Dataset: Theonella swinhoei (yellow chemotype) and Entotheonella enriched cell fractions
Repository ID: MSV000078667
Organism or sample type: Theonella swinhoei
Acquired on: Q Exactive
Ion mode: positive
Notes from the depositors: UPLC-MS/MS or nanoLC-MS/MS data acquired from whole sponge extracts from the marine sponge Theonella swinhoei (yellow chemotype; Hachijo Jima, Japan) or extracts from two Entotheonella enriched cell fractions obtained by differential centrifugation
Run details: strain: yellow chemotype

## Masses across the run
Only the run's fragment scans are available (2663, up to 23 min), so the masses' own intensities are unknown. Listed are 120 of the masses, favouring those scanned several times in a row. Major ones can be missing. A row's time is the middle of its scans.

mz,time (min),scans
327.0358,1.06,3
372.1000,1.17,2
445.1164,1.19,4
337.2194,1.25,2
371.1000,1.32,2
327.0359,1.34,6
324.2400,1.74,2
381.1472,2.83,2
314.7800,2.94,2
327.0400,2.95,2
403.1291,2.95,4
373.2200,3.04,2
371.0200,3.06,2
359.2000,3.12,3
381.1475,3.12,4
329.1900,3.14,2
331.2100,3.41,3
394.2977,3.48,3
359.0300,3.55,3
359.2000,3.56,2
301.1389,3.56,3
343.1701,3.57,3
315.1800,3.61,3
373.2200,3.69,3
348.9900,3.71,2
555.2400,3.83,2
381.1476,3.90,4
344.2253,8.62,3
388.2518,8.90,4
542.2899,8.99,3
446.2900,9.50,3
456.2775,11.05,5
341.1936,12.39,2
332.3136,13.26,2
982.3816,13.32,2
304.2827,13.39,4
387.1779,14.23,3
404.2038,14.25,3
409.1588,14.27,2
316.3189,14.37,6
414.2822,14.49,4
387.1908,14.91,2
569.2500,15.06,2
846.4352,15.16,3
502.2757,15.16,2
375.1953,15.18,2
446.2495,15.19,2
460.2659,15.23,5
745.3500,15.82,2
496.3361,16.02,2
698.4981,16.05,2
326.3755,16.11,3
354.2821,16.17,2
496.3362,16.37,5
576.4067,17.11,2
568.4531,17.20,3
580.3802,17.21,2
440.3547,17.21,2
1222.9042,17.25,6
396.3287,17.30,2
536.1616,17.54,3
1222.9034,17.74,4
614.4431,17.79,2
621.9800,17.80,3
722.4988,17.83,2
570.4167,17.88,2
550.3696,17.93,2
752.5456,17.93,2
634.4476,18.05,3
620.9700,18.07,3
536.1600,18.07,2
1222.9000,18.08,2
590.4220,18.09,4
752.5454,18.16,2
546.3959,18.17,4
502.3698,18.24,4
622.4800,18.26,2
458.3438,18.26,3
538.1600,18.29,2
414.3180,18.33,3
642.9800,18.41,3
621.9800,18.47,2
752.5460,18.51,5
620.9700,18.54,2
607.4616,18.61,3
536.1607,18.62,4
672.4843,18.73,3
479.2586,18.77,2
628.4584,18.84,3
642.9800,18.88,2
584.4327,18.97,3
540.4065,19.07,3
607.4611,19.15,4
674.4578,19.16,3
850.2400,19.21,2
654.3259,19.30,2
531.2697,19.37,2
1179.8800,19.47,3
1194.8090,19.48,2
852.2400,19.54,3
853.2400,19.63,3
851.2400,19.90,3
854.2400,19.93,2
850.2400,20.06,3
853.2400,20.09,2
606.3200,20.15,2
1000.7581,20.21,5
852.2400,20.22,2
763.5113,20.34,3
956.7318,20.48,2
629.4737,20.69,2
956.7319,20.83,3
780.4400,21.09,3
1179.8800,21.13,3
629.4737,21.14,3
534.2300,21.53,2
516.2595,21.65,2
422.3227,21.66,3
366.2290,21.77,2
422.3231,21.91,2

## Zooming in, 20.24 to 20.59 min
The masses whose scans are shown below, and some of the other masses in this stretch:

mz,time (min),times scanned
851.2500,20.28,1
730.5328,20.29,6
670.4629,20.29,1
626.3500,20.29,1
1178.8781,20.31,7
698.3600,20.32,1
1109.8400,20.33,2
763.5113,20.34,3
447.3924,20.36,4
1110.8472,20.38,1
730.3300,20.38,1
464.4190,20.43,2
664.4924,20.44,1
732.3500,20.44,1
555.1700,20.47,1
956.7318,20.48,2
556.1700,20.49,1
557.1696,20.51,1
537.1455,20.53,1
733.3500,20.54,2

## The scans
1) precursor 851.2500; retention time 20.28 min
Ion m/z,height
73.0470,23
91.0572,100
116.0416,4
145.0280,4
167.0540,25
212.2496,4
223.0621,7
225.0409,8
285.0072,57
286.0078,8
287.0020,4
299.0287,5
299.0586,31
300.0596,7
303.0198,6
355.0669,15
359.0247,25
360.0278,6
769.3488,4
Likely siloxane background ion. Estimated probability 0.95.

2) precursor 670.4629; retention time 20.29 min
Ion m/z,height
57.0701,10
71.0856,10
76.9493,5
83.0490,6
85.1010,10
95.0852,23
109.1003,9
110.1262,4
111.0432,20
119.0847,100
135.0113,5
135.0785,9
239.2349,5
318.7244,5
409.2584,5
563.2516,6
Candidate ion formulas, none certain: C40H64NO7+, score 0.86. If right, neutral C40H63NO7, [M+H]+. Under C40H64NO7+: fragments: 239.2349 C16H31O+, 119.0847 C9H11+, 111.0432 C6H7O2+, 109.1003 C8H13+, 95.0852 C7H11+, 85.1010 C6H13+, 83.0490 C5H7O+, 71.0856 C5H11+, 57.0701 C4H9+.

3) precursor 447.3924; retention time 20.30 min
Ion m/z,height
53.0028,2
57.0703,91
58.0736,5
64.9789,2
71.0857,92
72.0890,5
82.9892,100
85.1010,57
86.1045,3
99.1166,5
Likely formula C26H55O3P ([M+H]+, ion C26H56O3P+). Estimated probability 0.88.
Peak assignments:
99.1166 C7H15+
85.1010 C6H13+
82.9892 H4O3P+
71.0857 C5H11+
57.0703 C4H9+

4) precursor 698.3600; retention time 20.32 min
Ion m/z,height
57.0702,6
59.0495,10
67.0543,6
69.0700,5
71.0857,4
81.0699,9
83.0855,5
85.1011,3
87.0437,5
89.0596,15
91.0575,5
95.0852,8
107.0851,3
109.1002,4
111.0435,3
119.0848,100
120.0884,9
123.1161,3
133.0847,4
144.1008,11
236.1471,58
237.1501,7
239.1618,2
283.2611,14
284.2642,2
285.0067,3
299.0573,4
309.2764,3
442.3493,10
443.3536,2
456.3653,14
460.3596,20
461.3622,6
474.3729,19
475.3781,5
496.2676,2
By mass alone: 144.1008 C7H14NO2+, 119.0848 C9H11+, 95.0852 C7H11+, 89.0596 C4H9O2+, 81.0699 C6H9+, 67.0543 C5H7+, 59.0495 C3H7O+, 57.0702 C4H9+. Candidate ion formulas, none certain: C38H56N3O5S2+, score 0.09.

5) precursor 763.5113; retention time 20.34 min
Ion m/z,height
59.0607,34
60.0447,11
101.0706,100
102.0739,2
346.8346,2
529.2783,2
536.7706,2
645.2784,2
By mass alone: 101.0706 C4H9N2O+, 59.0607 C2H7N2+.

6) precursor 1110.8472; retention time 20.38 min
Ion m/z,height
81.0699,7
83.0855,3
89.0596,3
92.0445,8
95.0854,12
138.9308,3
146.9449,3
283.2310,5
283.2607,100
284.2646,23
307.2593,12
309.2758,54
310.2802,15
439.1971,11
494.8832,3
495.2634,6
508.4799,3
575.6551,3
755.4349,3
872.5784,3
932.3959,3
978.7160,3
By mass alone: 95.0854 C7H11+, 81.0699 C6H9+.

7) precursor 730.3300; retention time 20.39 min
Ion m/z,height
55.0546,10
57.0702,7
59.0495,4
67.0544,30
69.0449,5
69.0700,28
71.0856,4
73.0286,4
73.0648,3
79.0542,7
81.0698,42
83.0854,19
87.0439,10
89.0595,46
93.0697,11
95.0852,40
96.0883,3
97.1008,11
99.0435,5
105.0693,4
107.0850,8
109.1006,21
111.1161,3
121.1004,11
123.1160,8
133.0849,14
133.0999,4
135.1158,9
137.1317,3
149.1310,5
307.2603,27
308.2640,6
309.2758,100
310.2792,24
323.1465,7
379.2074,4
By mass alone: 135.1158 C10H15+, 133.0849 C6H13O3+, 123.1160 C9H15+, 121.1004 C9H13+, 109.1006 C8H13+, 107.0850 C8H11+, 99.0435 C5H7O2+, 97.1008 C7H13+, 95.0852 C7H11+, 93.0697 C7H9+, 89.0595 C4H9O2+, 87.0439 C4H7O2+, 83.0854 C6H11+, 81.0698 C6H9+, 79.0542 C6H7+, 69.0700 C5H9+, 67.0544 C5H7+, 57.0702 C4H9+, 55.0546 C4H7+. Often a marker: 89.0595 (polyethylene glycol unit); isomers are possible. Candidate ion formulas, none certain: C27H56NO21+, score 0.11.

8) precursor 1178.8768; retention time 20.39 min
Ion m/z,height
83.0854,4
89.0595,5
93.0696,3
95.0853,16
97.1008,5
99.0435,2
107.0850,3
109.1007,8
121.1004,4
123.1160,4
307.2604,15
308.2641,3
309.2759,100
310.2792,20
By mass alone: 109.1007 C8H13+, 95.0853 C7H11+.

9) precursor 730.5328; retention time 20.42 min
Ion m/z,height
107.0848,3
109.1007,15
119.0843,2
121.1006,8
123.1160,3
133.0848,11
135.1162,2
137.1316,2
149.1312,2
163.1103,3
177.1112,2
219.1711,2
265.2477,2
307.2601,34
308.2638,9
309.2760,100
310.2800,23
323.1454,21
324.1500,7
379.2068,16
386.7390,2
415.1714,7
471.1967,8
Best ion formula, uncertain: C40H77NO8P+. Estimated probability 0.84. Likely class: Glycerophospholipids.
Peak assignments:
309.2760 C20H37O2+
307.2601 C20H35O2+
121.1006 C9H13+
109.1007 C8H13+

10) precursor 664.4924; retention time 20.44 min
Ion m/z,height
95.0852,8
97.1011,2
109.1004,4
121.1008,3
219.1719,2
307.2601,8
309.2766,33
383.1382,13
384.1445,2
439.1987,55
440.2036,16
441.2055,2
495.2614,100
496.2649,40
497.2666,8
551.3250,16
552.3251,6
Best ion formula, uncertain: C35H70NO10+. This scan alone may not settle the call. Much of the strong signal is not assigned to this ion.

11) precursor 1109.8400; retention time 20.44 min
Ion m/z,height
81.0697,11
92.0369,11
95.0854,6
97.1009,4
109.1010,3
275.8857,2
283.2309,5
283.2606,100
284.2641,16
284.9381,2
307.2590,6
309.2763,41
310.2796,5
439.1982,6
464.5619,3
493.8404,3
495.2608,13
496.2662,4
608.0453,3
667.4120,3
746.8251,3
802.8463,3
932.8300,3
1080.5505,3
By mass alone: 95.0854 C7H11+, 81.0697 C6H9+.

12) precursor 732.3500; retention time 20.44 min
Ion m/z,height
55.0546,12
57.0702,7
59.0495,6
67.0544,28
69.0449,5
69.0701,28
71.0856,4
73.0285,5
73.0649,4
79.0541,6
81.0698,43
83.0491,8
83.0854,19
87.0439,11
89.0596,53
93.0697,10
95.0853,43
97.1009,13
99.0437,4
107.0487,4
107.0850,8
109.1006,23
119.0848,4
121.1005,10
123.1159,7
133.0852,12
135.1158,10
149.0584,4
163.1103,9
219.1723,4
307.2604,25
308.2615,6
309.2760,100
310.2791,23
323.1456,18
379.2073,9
By mass alone: 135.1158 C10H15+, 133.0852 C6H13O3+, 123.1159 C9H15+, 121.1005 C9H13+, 109.1006 C8H13+, 107.0850 C8H11+, 97.1009 C7H13+, 95.0853 C7H11+, 93.0697 C7H9+, 89.0596 C4H9O2+, 87.0439 C4H7O2+, 83.0854 C6H11+, 83.0491 C5H7O+, 81.0698 C6H9+, 79.0541 C6H7+, 69.0701 C5H9+, 69.0449 C3H5N2+, 67.0544 C5H7+, 59.0495 C3H7O+, 57.0702 C4H9+. Often a marker: 89.0596 (polyethylene glycol unit); isomers are possible. Candidate ion formulas, none certain: C36H55NNaO13+, score 0.17.

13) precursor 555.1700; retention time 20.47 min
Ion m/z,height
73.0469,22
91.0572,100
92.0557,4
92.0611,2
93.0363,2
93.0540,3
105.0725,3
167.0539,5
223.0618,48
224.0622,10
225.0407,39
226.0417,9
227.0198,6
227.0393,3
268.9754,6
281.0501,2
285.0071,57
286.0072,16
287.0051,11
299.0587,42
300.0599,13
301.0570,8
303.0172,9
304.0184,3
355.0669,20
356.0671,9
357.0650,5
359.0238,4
Likely siloxane background ion. Estimated probability 0.95.

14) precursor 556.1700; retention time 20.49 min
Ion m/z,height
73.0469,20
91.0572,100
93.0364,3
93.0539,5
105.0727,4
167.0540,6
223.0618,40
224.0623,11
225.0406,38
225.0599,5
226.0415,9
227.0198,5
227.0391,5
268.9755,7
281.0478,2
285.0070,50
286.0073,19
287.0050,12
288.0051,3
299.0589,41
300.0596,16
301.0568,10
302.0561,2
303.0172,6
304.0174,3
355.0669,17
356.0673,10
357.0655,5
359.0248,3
Likely siloxane background ion. Estimated probability 0.95.

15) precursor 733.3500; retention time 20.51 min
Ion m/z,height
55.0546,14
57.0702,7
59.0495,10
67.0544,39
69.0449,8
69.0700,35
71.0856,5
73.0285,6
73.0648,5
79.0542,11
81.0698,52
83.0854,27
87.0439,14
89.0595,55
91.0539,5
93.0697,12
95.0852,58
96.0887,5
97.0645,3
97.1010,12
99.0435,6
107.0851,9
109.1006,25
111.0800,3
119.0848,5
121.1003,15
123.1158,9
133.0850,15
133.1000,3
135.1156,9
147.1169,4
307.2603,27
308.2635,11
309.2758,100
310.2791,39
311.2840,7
By mass alone: 135.1156 C10H15+, 133.0850 C6H13O3+, 123.1158 C9H15+, 121.1003 C9H13+, 109.1006 C8H13+, 107.0851 C8H11+, 99.0435 C5H7O2+, 97.1010 C7H13+, 95.0852 C7H11+, 93.0697 C7H9+, 89.0595 C4H9O2+, 87.0439 C4H7O2+, 83.0854 C6H11+, 81.0698 C6H9+, 79.0542 C6H7+, 73.0648 C4H9O+, 73.0285 C3H5O2+, 71.0856 C5H11+, 69.0700 C5H9+, 69.0449 C3H5N2+, 67.0544 C5H7+, 57.0702 C4H9+, 55.0546 C4H7+. Often a marker: 89.0595 (polyethylene glycol unit); isomers are possible. Candidate ion formulas, none certain: C40H54NaO11+, score 0.18.

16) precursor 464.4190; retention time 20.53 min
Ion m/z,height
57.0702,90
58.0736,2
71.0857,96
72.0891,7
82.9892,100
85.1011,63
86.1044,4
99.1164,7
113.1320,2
Best ion formula, uncertain: C26H59NO3P+. Another ion of the same compound would help confirm this. Estimated probability 0.85.
Peak assignments:
99.1164 C7H15+
85.1011 C6H13+
82.9892 H4O3P+
71.0857 C5H11+
57.0702 C4H9+

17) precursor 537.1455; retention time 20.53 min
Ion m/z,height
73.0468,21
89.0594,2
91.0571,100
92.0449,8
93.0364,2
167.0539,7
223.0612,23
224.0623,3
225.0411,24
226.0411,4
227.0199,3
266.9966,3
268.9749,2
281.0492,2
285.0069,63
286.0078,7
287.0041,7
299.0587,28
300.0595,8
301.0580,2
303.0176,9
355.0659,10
Likely siloxane background ion. Estimated probability 0.95.

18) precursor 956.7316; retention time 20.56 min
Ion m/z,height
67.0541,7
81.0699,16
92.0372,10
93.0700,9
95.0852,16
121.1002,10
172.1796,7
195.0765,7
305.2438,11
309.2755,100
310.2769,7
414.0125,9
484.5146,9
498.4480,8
By mass alone: 172.1796 C9H22N3+, 121.1002 C9H13+, 95.0852 C7H11+, 93.0700 C7H9+, 81.0699 C6H9+, 67.0541 C5H7+.

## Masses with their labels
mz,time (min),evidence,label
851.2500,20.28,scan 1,probably a siloxane background ion
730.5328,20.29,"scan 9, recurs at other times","tentatively C40H77NO8P+ (perhaps background, or a peak's tail)"
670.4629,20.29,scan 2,unknown
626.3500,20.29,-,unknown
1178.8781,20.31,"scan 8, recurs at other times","unknown (perhaps background, or a peak's tail)"
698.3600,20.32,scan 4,unknown
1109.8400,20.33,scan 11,unknown
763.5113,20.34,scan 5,unknown
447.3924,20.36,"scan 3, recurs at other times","probably C26H55O3P [M+H]+ (perhaps background, or a peak's tail)"
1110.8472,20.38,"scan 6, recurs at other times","unknown (perhaps background, or a peak's tail)"
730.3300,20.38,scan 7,unknown
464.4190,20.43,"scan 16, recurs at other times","tentatively C26H59NO3P+ (perhaps background, or a peak's tail)"
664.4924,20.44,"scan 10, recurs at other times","tentatively C35H70NO10+ (the spectrum may be mixed) (perhaps background, or a peak's tail)"
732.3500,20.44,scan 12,unknown
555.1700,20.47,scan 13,probably a siloxane background ion
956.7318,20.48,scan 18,unknown
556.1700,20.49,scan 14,probably a siloxane background ion
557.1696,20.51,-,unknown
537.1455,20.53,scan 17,probably a siloxane background ion
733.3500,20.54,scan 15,unknown